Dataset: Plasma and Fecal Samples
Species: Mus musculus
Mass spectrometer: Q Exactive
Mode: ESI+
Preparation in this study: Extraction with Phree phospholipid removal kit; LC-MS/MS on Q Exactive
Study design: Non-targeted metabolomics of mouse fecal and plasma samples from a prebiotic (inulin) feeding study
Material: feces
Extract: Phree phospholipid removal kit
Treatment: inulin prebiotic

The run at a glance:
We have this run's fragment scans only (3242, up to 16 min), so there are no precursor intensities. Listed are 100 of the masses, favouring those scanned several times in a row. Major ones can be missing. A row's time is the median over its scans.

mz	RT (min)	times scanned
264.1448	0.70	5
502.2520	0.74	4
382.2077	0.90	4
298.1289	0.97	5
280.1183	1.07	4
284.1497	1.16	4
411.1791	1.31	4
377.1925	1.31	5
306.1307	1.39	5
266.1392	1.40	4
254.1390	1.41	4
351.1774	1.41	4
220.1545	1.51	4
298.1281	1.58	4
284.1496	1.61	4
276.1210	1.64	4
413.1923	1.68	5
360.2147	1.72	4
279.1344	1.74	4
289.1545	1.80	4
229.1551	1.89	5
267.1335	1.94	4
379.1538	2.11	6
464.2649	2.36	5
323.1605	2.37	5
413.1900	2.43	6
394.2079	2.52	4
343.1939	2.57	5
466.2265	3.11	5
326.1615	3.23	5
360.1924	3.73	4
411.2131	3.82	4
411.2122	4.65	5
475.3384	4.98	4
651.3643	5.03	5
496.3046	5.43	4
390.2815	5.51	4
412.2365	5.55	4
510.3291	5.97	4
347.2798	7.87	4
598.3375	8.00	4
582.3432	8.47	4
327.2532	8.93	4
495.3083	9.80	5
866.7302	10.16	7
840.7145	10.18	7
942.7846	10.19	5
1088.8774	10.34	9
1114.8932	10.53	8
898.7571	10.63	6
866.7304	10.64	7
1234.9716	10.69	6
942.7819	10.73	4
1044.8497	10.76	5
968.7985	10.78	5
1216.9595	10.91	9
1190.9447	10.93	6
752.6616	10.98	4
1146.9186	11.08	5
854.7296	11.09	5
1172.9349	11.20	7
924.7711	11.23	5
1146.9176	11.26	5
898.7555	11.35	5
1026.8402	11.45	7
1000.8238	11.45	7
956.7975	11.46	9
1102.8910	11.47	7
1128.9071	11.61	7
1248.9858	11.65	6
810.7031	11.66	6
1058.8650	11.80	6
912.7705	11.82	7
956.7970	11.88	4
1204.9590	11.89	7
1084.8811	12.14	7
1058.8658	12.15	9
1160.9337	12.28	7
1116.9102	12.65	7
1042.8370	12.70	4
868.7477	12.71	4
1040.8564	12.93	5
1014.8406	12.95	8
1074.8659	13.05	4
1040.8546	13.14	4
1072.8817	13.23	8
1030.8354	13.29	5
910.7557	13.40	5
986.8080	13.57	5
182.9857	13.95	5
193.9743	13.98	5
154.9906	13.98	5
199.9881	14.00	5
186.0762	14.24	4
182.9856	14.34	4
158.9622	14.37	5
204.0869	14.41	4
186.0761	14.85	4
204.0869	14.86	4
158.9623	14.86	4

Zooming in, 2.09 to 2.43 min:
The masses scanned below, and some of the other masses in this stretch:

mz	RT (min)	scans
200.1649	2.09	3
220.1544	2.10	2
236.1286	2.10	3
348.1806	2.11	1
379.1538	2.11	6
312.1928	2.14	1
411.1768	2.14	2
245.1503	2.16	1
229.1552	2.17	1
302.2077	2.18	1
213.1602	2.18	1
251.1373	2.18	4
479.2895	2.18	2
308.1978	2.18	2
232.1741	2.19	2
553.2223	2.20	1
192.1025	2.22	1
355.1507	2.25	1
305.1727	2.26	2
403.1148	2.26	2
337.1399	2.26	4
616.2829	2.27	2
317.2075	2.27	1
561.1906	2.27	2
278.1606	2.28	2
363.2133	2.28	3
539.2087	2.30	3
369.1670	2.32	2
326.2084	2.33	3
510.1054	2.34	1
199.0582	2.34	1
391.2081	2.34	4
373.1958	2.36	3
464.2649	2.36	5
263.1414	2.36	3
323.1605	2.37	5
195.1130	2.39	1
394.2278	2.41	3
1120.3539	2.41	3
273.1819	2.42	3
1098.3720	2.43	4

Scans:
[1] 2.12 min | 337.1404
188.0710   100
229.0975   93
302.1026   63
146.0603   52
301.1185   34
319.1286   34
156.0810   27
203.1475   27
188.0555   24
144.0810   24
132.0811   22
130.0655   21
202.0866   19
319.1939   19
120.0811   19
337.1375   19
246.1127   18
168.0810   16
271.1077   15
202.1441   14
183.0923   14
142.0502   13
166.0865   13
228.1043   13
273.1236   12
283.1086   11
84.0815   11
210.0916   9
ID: Ion C16H21N2O6+, likely [M+H]+ of C16H20N2O6; structure open. (p = 0.98).
Annotated peaks:
- m/z 84.0815 C5H10N+
- m/z 120.0811 C8H10N+
- m/z 130.0655 C9H8N+
- m/z 132.0811 C9H10N+
- m/z 142.0502 C6H8NO3+ loss of C10H13NO3
- m/z 144.0810 C10H10N+ loss of C6H11NO6
- m/z 146.0603 C9H8NO+ loss of C7H13NO5
- m/z 156.0810 C11H10N+ loss of C5H11NO6
- m/z 166.0865 C9H12NO2+ loss of C7H9NO4
- m/z 168.0810 C12H10N+ loss of C4H11NO6
- m/z 183.0923 C12H11N2+ loss of C4H10O6
- m/z 188.0555 C7H10NO5+ loss of C9H11NO
- m/z 188.0710 C11H10NO2+ loss of C5H11NO4
- m/z 202.0866 C12H12NO2+ loss of C4H9NO4
- m/z 210.0916 C14H12NO+
- m/z 229.0975 C13H13N2O2+ loss of C3H8O4
- m/z 246.1127 C14H16NO3+ loss of C2H5NO3
- m/z 271.1077 C15H15N2O3+
- m/z 273.1236 C15H17N2O3+ loss of CH2O2 + H2O
- m/z 283.1086 C16H15N2O3+ loss of 3 H2O
- m/z 301.1185 C16H17N2O4+ loss of 2 H2O
- m/z 302.1026 C16H16NO5+ loss of H2O + NH3
- m/z 319.1286 C16H19N2O5+ loss of H2O
- m/z 337.1375 C16H21N2O6+ (precursor)
Chance of each structure for C16H20N2O6 [M+H]+:
- NC(Cc1cn(C2OCC(O)C(O)C2O)c2ccccc12)C(=O)O, p=0.08
- NC(Cc1c(C2OCC(O)C(O)C2O)[nH]c2ccccc12)C(=O)O, p=0.08
- NC(Cc1cn(C2OC(CO)C(O)C2O)c2ccccc12)C(=O)O (in silico), p=0.05
- O=C(O)C1Cc2c([nH]c3ccccc23)C(C(O)C(O)C(O)CO)N1, p=0.05
- none of these, p=0.74

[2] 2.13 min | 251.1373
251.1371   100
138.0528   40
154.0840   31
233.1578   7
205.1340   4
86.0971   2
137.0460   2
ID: Ion C11H20N2NaO3+, likely [M+Na]+ of C11H20N2O3; structure open. (p = 0.99). Class: Carboxylic acids and derivatives.
Annotated peaks:
- m/z 86.0971 C5H12N+ loss of C6H8NNaO3
- m/z 138.0528 C5H9NNaO2+ loss of C6H11NO
- m/z 154.0840 C6H13NNaO2+ loss of C5H7NO
- m/z 251.1371 C11H20N2NaO3+ (precursor)
Chance of each structure for C11H20N2O3 [M+Na]+:
- Leucylproline, CC(C)CC(N)C(=O)N1CCCC1C(=O)O, p=0.14
- H-Ile-Pro-OH, CCC(C)C(N)C(=O)N1CCCC1C(=O)O, p=0.08
- Pro-ile, CCC(C)C(NC(=O)C1CCCN1)C(=O)O, p=0.06
- none of these, p=0.72

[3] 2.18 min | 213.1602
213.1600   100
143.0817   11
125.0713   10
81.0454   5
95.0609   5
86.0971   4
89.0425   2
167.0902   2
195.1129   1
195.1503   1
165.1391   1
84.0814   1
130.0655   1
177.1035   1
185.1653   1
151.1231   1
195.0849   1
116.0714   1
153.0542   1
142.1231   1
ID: The ion is C11H21N2O2+. (p = 0.95).
Annotated peaks:
- m/z 81.0454 C4H5N2+ loss of C7H16O2
- m/z 84.0814 C5H10N+ loss of C6H11NO2
- m/z 86.0971 C5H12N+ loss of C6H9NO2
- m/z 95.0609 C5H7N2+ loss of C6H14O2
- m/z 116.0714 C5H10NO2+ loss of C6H11N
- m/z 125.0713 C6H9N2O+ loss of C5H12O
- m/z 142.1231 C8H16NO+ loss of C3H5NO
- m/z 143.0817 C6H11N2O2+ loss of C5H10
- m/z 151.1231 C9H15N2+ loss of C2H6O2
- m/z 165.1391 C10H17N2+ loss of CH4O2
- m/z 185.1653 C10H21N2O+ loss of CO
- m/z 195.1503 C11H19N2O+ loss of H2O
- m/z 213.1600 C11H21N2O2+ (precursor)

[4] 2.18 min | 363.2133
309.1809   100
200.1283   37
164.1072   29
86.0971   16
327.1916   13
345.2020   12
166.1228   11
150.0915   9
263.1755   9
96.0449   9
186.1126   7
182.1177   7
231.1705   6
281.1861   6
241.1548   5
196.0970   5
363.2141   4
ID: Ion C16H31N2O7+, likely [M+H]+ of C16H30N2O7; structure open. (p = 0.96).
Annotated peaks:
- m/z 86.0971 C5H12N+
- m/z 96.0449 C5H6NO+
- m/z 150.0915 C9H12NO+
- m/z 164.1072 C10H14NO+
- m/z 166.1228 C10H16NO+ loss of C6H15NO6
- m/z 182.1177 C10H16NO2+ loss of C6H15NO5
- m/z 186.1126 C9H16NO3+ loss of C7H15NO4
- m/z 196.0970 C10H14NO3+
- m/z 200.1283 C10H18NO3+ loss of C6H13NO4
- m/z 231.1705 C11H23N2O3+ loss of C5H8O4
- m/z 241.1548 C12H21N2O3+ loss of C4H10O4
- m/z 263.1755 C15H23N2O2+
- m/z 281.1861 C15H25N2O3+
- m/z 309.1809 C16H25N2O4+ loss of 3 H2O
- m/z 327.1916 C16H27N2O5+ loss of 2 H2O
- m/z 345.2020 C16H29N2O6+ loss of H2O
- m/z 363.2141 C16H31N2O7+ (precursor)

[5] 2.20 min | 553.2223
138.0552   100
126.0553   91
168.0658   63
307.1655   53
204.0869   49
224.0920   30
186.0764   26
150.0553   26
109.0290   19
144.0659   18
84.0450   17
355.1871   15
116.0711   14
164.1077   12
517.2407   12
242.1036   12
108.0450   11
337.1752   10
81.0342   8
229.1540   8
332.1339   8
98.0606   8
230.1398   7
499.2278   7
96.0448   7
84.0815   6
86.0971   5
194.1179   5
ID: Ion C22H37N2O14+, likely [M+H]+ of C22H36N2O14; structure open. (p = 0.76). Class: Organooxygen compounds.
Annotated peaks:
- m/z 81.0342 C5H5O+
- m/z 84.0450 C4H6NO+
- m/z 84.0815 C5H10N+
- m/z 86.0971 C5H12N+
- m/z 96.0448 C5H6NO+
- m/z 98.0606 C5H8NO+
- m/z 108.0450 C6H6NO+
- m/z 109.0290 C6H5O2+
- m/z 116.0711 C5H10NO2+
- m/z 126.0553 C6H8NO2+
- m/z 138.0552 C7H8NO2+
- m/z 144.0659 C6H10NO3+
- m/z 150.0553 C8H8NO2+
- m/z 164.1077 C10H14NO+
- m/z 168.0658 C8H10NO3+
- m/z 186.0764 C8H12NO4+
- m/z 194.1179 C11H16NO2+
- m/z 204.0869 C8H14NO5+
- m/z 224.0920 C11H14NO4+
- m/z 230.1398 C11H20NO4+
- m/z 242.1036 C11H16NO5+
- m/z 307.1655 C16H23N2O4+
- m/z 332.1339 C14H22NO8+
- m/z 337.1752 C17H25N2O5+
- m/z 355.1871 C17H27N2O6+ loss of C5H10O8
Chance of each structure for C22H36N2O14 [M+H]+:
- COC(=O)C(C)OC1C(NC(C)=O)C(O)OC(COC(C)=O)C1OC1OC(CO)C(O)C(O)C1NC(C)=O (in silico), p=0.15
- none of these, p=0.85

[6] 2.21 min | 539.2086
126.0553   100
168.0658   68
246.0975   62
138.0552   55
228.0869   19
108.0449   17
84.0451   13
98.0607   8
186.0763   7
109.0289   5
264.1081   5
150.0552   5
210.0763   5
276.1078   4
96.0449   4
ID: Neutral formula C21H34N2O14 ([M+H]+); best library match (DAG)(NAM)-None, SMILES CC(=O)NC1C(OC2C(CO)OC(O)C(NC(C)=O)C2OC(C)C(=O)O)OC(COC(C)=O)C(O)C1O. (Organooxygen compounds).
Annotated peaks:
- m/z 84.0451 C4H6NO+
- m/z 108.0449 C6H6NO+
- m/z 126.0553 C6H8NO2+
- m/z 138.0552 C7H8NO2+
- m/z 168.0658 C8H10NO3+
- m/z 228.0869 C10H14NO5+
- m/z 246.0975 C10H16NO6+ (piece *C1OC(COC(C)=O)C(O)C(O)C1NC(C)=O)

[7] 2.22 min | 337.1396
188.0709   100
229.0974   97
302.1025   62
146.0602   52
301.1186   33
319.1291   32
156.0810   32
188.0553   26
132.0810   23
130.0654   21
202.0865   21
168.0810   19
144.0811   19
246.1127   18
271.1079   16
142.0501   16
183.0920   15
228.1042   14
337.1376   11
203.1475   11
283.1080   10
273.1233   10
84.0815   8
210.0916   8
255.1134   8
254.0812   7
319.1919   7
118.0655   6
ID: Ion C16H21N2O6+, likely [M+H]+ of C16H20N2O6; structure open. (p = 0.99).
Annotated peaks:
- m/z 84.0815 C5H10N+
- m/z 118.0655 C8H8N+
- m/z 130.0654 C9H8N+
- m/z 132.0810 C9H10N+
- m/z 142.0501 C6H8NO3+ loss of C10H13NO3
- m/z 144.0811 C10H10N+ loss of C6H11NO6
- m/z 146.0602 C9H8NO+ loss of C7H13NO5
- m/z 156.0810 C11H10N+ loss of C5H11NO6
- m/z 168.0810 C12H10N+ loss of C4H11NO6
- m/z 183.0920 C12H11N2+ loss of C4H10O6
- m/z 188.0553 C7H10NO5+ loss of C9H11NO
- m/z 188.0709 C11H10NO2+ loss of C5H11NO4
- m/z 202.0865 C12H12NO2+ loss of C4H9NO4
- m/z 210.0916 C14H12NO+
- m/z 229.0974 C13H13N2O2+ loss of C3H8O4
- m/z 246.1127 C14H16NO3+ loss of C2H5NO3
- m/z 254.0812 C15H12NO3+
- m/z 255.1134 C15H15N2O2+
- m/z 271.1079 C15H15N2O3+
- m/z 273.1233 C15H17N2O3+ loss of CH2O2 + H2O
- m/z 283.1080 C16H15N2O3+ loss of 3 H2O
- m/z 301.1186 C16H17N2O4+ loss of 2 H2O
- m/z 302.1025 C16H16NO5+ loss of H2O + NH3
- m/z 319.1291 C16H19N2O5+ loss of H2O
- m/z 337.1376 C16H21N2O6+ (precursor)
Chance of each structure for C16H20N2O6 [M+H]+:
- NC(Cc1cn(C2OCC(O)C(O)C2O)c2ccccc12)C(=O)O, p=0.08
- NC(Cc1c(C2OCC(O)C(O)C2O)[nH]c2ccccc12)C(=O)O, p=0.08
- NC(Cc1cn(C2OC(CO)C(O)C2O)c2ccccc12)C(=O)O (in silico), p=0.05
- O=C(O)C1Cc2c([nH]c3ccccc23)C(C(O)C(O)C(O)CO)N1, p=0.05
- none of these, p=0.74

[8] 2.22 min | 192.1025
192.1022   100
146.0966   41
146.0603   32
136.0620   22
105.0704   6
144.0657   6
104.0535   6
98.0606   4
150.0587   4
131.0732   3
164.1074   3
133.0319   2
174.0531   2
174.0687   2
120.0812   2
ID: The ion is C11H14NO2+. (p = 0.99).
Annotated peaks:
- m/z 98.0606 C5H8NO+ loss of C6H6O
- m/z 105.0704 C8H9+ loss of C3H5NO2
- m/z 120.0812 C8H10N+ loss of C3H4O2
- m/z 146.0603 C9H8NO+ loss of C2H6O
- m/z 146.0966 C10H12N+ loss of CH2O2
- m/z 164.1074 C10H14NO+ loss of CO
- m/z 192.1022 C11H14NO2+ (precursor)

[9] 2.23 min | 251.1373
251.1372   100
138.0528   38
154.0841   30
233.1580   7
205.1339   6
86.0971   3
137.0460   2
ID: Ion C11H20N2NaO3+, likely [M+Na]+ of C11H20N2O3; structure open. (p = 0.99). Class: Carboxylic acids and derivatives.
Annotated peaks:
- m/z 86.0971 C5H12N+ loss of C6H8NNaO3
- m/z 138.0528 C5H9NNaO2+ loss of C6H11NO
- m/z 154.0841 C6H13NNaO2+ loss of C5H7NO
- m/z 251.1372 C11H20N2NaO3+ (precursor)
Chance of each structure for C11H20N2O3 [M+Na]+:
- Leucylproline, CC(C)CC(N)C(=O)N1CCCC1C(=O)O, p=0.14
- H-Ile-Pro-OH, CCC(C)C(N)C(=O)N1CCCC1C(=O)O, p=0.08
- Pro-ile, CCC(C)C(NC(=O)C1CCCN1)C(=O)O, p=0.06
- none of these, p=0.72

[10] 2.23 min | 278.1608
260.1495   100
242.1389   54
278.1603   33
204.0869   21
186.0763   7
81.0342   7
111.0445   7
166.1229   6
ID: Ion formula probably C12H24NO6+. (p = 0.83).
Annotated peaks:
- m/z 81.0342 C5H5O+
- m/z 111.0445 C6H7O2+
- m/z 166.1229 C10H16NO+
- m/z 204.0869 C8H14NO5+ loss of C4H10O
- m/z 242.1389 C12H20NO4+ loss of 2 H2O
- m/z 260.1495 C12H22NO5+ loss of H2O
- m/z 278.1603 C12H24NO6+ (precursor)

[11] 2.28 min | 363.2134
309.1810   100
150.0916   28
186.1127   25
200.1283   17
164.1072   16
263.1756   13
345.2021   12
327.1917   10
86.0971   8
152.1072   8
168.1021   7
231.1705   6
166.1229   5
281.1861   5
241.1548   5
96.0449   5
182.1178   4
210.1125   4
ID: Ion C16H31N2O7+, likely [M+H]+ of C16H30N2O7; structure open. (p = 0.76).
Annotated peaks:
- m/z 86.0971 C5H12N+
- m/z 96.0449 C5H6NO+
- m/z 150.0916 C9H12NO+
- m/z 152.1072 C9H14NO+
- m/z 164.1072 C10H14NO+
- m/z 166.1229 C10H16NO+ loss of C6H15NO6
- m/z 168.1021 C9H14NO2+ loss of C7H17NO5
- m/z 182.1178 C10H16NO2+ loss of C6H15NO5
- m/z 186.1127 C9H16NO3+ loss of C7H15NO4
- m/z 200.1283 C10H18NO3+ loss of C6H13NO4
- m/z 231.1705 C11H23N2O3+ loss of C5H8O4
- m/z 241.1548 C12H21N2O3+ loss of C4H10O4
- m/z 263.1756 C15H23N2O2+
- m/z 281.1861 C15H25N2O3+
- m/z 309.1810 C16H25N2O4+ loss of 3 H2O
- m/z 327.1917 C16H27N2O5+ loss of 2 H2O
- m/z 345.2021 C16H29N2O6+ loss of H2O

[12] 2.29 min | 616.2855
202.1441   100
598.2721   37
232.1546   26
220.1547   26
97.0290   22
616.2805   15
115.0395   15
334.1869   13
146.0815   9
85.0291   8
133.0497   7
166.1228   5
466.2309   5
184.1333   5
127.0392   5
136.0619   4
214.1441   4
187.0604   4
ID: Formula only (level 4): C32H39F2N3O7, [M+H]+.
Annotated peaks:
- m/z 85.0291 C4H5O2+
- m/z 115.0395 C5H7O3+
- m/z 127.0392 C6H7O3+
- m/z 133.0497 C5H9O4+
- m/z 146.0815 C6H12NO3+
- m/z 166.1228 C10H16NO+
- m/z 184.1333 C10H18NO2+
- m/z 187.0604 C8H11O5+
- m/z 202.1441 C10H20NO3+
- m/z 214.1441 C11H20NO3+
- m/z 220.1547 C10H22NO4+
- m/z 232.1546 C11H22NO4+
- m/z 334.1869 C15H28NO7+
- m/z 598.2721 C32H38F2N3O6+ loss of H2O
- m/z 616.2805 C32H40F2N3O7+ (precursor)

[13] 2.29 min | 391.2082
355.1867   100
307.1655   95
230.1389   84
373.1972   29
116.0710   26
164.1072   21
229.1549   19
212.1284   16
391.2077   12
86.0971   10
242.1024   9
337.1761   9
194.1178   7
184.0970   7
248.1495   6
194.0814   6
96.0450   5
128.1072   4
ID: Ion C17H31N2O8+, likely [M+H]+ of C17H30N2O8; structure open. (p = 0.99). Class: Carboxylic acids and derivatives.
Annotated peaks:
- m/z 86.0971 C5H12N+
- m/z 96.0450 C5H6NO+
- m/z 116.0710 C5H10NO2+
- m/z 128.1072 C7H14NO+
- m/z 164.1072 C10H14NO+
- m/z 184.0970 C9H14NO3+
- m/z 194.0814 C10H12NO3+
- m/z 194.1178 C11H16NO2+ loss of C6H15NO6
- m/z 212.1284 C11H18NO3+ loss of C6H13NO5
- m/z 229.1549 C11H21N2O3+ loss of C6H10O5
- m/z 230.1389 C11H20NO4+ loss of C6H11NO4
- m/z 242.1024 C11H16NO5+ loss of C6H15NO3
- m/z 248.1495 C11H22NO5+ loss of C6H9NO3
- m/z 307.1655 C16H23N2O4+
- m/z 337.1761 C17H25N2O5+ loss of 3 H2O
- m/z 355.1867 C17H27N2O6+ loss of 2 H2O
- m/z 373.1972 C17H29N2O7+ loss of H2O
- m/z 391.2077 C17H31N2O8+ (precursor)
Chance of each structure for C17H30N2O8 [M+H]+:
- CC(C)CC(NCC(=O)C(O)C(O)C(O)CO)C(=O)N1CCCC1C(=O)O (in silico), p=0.15
- none of these, p=0.85

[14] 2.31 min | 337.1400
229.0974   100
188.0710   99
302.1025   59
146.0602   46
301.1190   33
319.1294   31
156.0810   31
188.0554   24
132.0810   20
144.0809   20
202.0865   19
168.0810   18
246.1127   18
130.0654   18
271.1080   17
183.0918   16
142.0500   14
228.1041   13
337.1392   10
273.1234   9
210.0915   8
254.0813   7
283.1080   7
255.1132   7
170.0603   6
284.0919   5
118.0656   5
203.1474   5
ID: Ion C16H21N2O6+, likely [M+H]+ of C16H20N2O6; structure open. (p = 0.99).
Annotated peaks:
- m/z 118.0656 C8H8N+
- m/z 130.0654 C9H8N+
- m/z 132.0810 C9H10N+
- m/z 142.0500 C6H8NO3+ loss of C10H13NO3
- m/z 144.0809 C10H10N+ loss of C6H11NO6
- m/z 146.0602 C9H8NO+ loss of C7H13NO5
- m/z 156.0810 C11H10N+ loss of C5H11NO6
- m/z 168.0810 C12H10N+ loss of C4H11NO6
- m/z 170.0603 C11H8NO+ loss of C5H13NO5
- m/z 183.0918 C12H11N2+ loss of C4H10O6
- m/z 188.0554 C7H10NO5+ loss of C9H11NO
- m/z 188.0710 C11H10NO2+ loss of C5H11NO4
- m/z 202.0865 C12H12NO2+ loss of C4H9NO4
- m/z 210.0915 C14H12NO+
- m/z 229.0974 C13H13N2O2+ loss of C3H8O4
- m/z 246.1127 C14H16NO3+ loss of C2H5NO3
- m/z 254.0813 C15H12NO3+
- m/z 255.1132 C15H15N2O2+
- m/z 271.1080 C15H15N2O3+
- m/z 273.1234 C15H17N2O3+ loss of CH2O2 + H2O
- m/z 283.1080 C16H15N2O3+ loss of 3 H2O
- m/z 284.0919 C16H14NO4+ loss of 2 H2O + NH3
- m/z 301.1190 C16H17N2O4+ loss of 2 H2O
- m/z 302.1025 C16H16NO5+ loss of H2O + NH3
- m/z 319.1294 C16H19N2O5+ loss of H2O
- m/z 337.1392 C16H21N2O6+ (precursor)
Chance of each structure for C16H20N2O6 [M+H]+:
- NC(Cc1cn(C2OCC(O)C(O)C2O)c2ccccc12)C(=O)O, p=0.08
- NC(Cc1c(C2OCC(O)C(O)C2O)[nH]c2ccccc12)C(=O)O, p=0.08
- NC(Cc1cn(C2OC(CO)C(O)C2O)c2ccccc12)C(=O)O (in silico), p=0.05
- O=C(O)C1Cc2c([nH]c3ccccc23)C(C(O)C(O)C(O)CO)N1, p=0.05
- none of these, p=0.74

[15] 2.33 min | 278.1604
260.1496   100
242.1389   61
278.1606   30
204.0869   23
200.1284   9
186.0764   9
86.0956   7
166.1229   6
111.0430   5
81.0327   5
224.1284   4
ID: Ion formula probably C12H24NO6+. (p = 0.83).
Annotated peaks:
- m/z 81.0327 C5H5O+
- m/z 166.1229 C10H16NO+
- m/z 200.1284 C10H18NO3+ loss of C2H6O3
- m/z 204.0869 C8H14NO5+ loss of C4H10O
- m/z 224.1284 C12H18NO3+ loss of 3 H2O
- m/z 242.1389 C12H20NO4+ loss of 2 H2O
- m/z 260.1496 C12H22NO5+ loss of H2O
- m/z 278.1606 C12H24NO6+ (precursor)

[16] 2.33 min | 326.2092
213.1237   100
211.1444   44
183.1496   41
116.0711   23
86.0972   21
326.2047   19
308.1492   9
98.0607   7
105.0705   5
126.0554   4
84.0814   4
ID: Ion C16H28N3O4+, likely [M+H]+ of C16H27N3O4; structure open. (p = 0.97). Class: Polypeptides.
Annotated peaks:
- m/z 84.0814 C5H10N+
- m/z 86.0972 C5H12N+
- m/z 98.0607 C5H8NO+
- m/z 105.0705 C8H9+
- m/z 116.0711 C5H10NO2+
- m/z 126.0554 C6H8NO2+
- m/z 183.1496 C10H19N2O+ loss of C6H9NO3
- m/z 211.1444 C11H19N2O2+ loss of C5H9NO2
- m/z 213.1237 C10H17N2O3+ loss of C6H11NO
- m/z 326.2047 C16H28N3O4+ (precursor)
Chance of each structure for C16H27N3O4 [M+H]+:
- Ile-Pro-Pro, CCC(C)C(N)C(=O)N1CCCC1C(=O)N1CCCC1C(=O)O, p=0.47
- Leu-Pro-Pro, CC(C)CC(N)C(=O)N1CCCC1C(=O)N1CCCC1C(=O)O, p=0.32
- none of these, p=0.21

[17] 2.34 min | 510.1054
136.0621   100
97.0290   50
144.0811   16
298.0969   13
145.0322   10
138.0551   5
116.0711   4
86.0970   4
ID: Ion C16H25N5O10PS+, likely [M+H]+ of C16H24N5O10PS; structure open. (p = 0.81). Class: Purine nucleotides.
Annotated peaks:
- m/z 86.0970 C5H12N+
- m/z 97.0290 C5H5O2+
- m/z 116.0711 C5H10NO2+
- m/z 136.0621 C5H6N5+
- m/z 144.0811 C10H10N+
- m/z 145.0322 C6H9O2S+
Chance of each structure for C16H24N5O10PS [M+H]+:
- CSCC1OC(n2cnc3c(=N)n(C4OC(COP(=O)(O)O)C(O)C4O)cnc32)C(O)C1O (in silico), p=0.11
- none of these, p=0.89

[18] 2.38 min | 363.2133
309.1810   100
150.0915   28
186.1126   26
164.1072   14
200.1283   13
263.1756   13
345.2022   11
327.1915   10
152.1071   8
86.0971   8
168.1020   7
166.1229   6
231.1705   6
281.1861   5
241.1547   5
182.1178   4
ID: Ion C16H31N2O7+, likely [M+H]+ of C16H30N2O7; structure open. (p = 0.76).
Annotated peaks:
- m/z 86.0971 C5H12N+
- m/z 150.0915 C9H12NO+
- m/z 152.1071 C9H14NO+
- m/z 164.1072 C10H14NO+
- m/z 166.1229 C10H16NO+ loss of C6H15NO6
- m/z 168.1020 C9H14NO2+ loss of C7H17NO5
- m/z 182.1178 C10H16NO2+ loss of C6H15NO5
- m/z 186.1126 C9H16NO3+ loss of C7H15NO4
- m/z 200.1283 C10H18NO3+ loss of C6H13NO4
- m/z 231.1705 C11H23N2O3+ loss of C5H8O4
- m/z 241.1547 C12H21N2O3+ loss of C4H10O4
- m/z 263.1756 C15H23N2O2+
- m/z 281.1861 C15H25N2O3+
- m/z 309.1810 C16H25N2O4+ loss of 3 H2O
- m/z 327.1915 C16H27N2O5+ loss of 2 H2O
- m/z 345.2022 C16H29N2O6+ loss of H2O

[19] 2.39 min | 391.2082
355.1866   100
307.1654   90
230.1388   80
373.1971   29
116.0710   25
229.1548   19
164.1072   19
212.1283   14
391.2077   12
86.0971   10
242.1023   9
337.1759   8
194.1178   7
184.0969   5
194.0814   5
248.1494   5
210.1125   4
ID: Ion C17H31N2O8+, likely [M+H]+ of C17H30N2O8; structure open. (p = 0.99). Class: Carboxylic acids and derivatives.
Annotated peaks:
- m/z 86.0971 C5H12N+
- m/z 116.0710 C5H10NO2+
- m/z 164.1072 C10H14NO+
- m/z 184.0969 C9H14NO3+
- m/z 194.0814 C10H12NO3+
- m/z 194.1178 C11H16NO2+ loss of C6H15NO6
- m/z 210.1125 C11H16NO3+ loss of C6H15NO5
- m/z 212.1283 C11H18NO3+ loss of C6H13NO5
- m/z 229.1548 C11H21N2O3+ loss of C6H10O5
- m/z 230.1388 C11H20NO4+ loss of C6H11NO4
- m/z 242.1023 C11H16NO5+ loss of C6H15NO3
- m/z 248.1494 C11H22NO5+ loss of C6H9NO3
- m/z 307.1654 C16H23N2O4+
- m/z 337.1759 C17H25N2O5+ loss of 3 H2O
- m/z 355.1866 C17H27N2O6+ loss of 2 H2O
- m/z 373.1971 C17H29N2O7+ loss of H2O
- m/z 391.2077 C17H31N2O8+ (precursor)
Chance of each structure for C17H30N2O8 [M+H]+:
- CC(C)CC(NCC(=O)C(O)C(O)C(O)CO)C(=O)N1CCCC1C(=O)O (in silico), p=0.15
- none of these, p=0.85

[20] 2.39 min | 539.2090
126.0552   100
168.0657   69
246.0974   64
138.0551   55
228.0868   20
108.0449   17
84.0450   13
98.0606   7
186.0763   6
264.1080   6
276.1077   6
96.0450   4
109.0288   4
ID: [M+H]+ of (DAG)(NAM)-None (C21H34N2O14); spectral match. CC(=O)NC1C(OC2C(CO)OC(O)C(NC(C)=O)C2OC(C)C(=O)O)OC(COC(C)=O)C(O)C1O. (Organic oxygen compounds / Organooxygen compounds).
Annotated peaks:
- m/z 84.0450 C4H6NO+
- m/z 108.0449 C6H6NO+
- m/z 126.0552 C6H8NO2+
- m/z 138.0551 C7H8NO2+
- m/z 168.0657 C8H10NO3+
- m/z 228.0868 C10H14NO5+
- m/z 246.0974 C10H16NO6+ (piece *C1OC(COC(C)=O)C(O)C(O)C1NC(C)=O)

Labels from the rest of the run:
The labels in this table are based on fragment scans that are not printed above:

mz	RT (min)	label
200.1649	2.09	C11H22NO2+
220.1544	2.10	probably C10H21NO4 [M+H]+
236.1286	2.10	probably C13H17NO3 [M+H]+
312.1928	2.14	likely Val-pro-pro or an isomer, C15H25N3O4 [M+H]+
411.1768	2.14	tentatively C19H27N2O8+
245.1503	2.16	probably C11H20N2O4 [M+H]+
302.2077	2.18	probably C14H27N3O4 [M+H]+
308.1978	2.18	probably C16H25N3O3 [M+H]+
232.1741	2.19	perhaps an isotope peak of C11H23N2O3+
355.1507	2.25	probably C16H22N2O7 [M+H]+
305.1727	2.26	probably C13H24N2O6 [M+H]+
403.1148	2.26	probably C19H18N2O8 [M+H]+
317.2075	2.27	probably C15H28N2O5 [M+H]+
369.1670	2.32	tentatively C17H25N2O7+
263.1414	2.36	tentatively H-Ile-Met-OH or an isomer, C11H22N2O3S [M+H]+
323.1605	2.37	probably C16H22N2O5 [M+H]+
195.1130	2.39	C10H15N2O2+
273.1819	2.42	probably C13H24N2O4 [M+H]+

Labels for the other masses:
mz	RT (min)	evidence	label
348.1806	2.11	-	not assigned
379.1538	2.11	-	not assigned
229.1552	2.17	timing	probably [M+H]+ of the molecule that gives 251.1373 (C11H20N2O3)
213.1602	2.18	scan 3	C11H21N2O2+
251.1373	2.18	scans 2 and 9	probably C11H20N2O3 [M+Na]+
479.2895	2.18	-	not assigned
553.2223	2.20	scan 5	probably C22H36N2O14 [M+H]+
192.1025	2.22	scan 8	C11H14NO2+
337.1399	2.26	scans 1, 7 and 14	probably C16H20N2O6 [M+H]+
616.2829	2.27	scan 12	probably C32H39F2N3O7 [M+H]+
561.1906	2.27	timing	probably [M+Na]+ of the molecule that gives 539.2087 (putatively (DAG)(NAM)-None)
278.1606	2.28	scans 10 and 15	tentatively C12H24NO6+
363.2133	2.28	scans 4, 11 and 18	probably C16H30N2O7 [M+H]+
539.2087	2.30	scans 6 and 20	putatively (DAG)(NAM)-None, C21H34N2O14 [M+H]+
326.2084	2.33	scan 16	probably C16H27N3O4 [M+H]+
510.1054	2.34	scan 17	probably C16H24N5O10PS [M+H]+
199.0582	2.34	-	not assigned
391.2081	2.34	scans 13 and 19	probably C17H30N2O8 [M+H]+
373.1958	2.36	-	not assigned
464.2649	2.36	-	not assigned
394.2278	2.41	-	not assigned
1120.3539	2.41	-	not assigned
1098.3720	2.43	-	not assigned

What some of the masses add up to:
- At 2.18 min, 2 masses probably come from one molecule, C11H20N2O3: 251.1373 [M+Na]+ and 229.1552 [M+H]+.
- At 2.30 min, 2 masses probably come from one molecule, putatively (DAG)(NAM)-None (C21H34N2O14): 539.2087 [M+H]+ and 561.1906 [M+Na]+.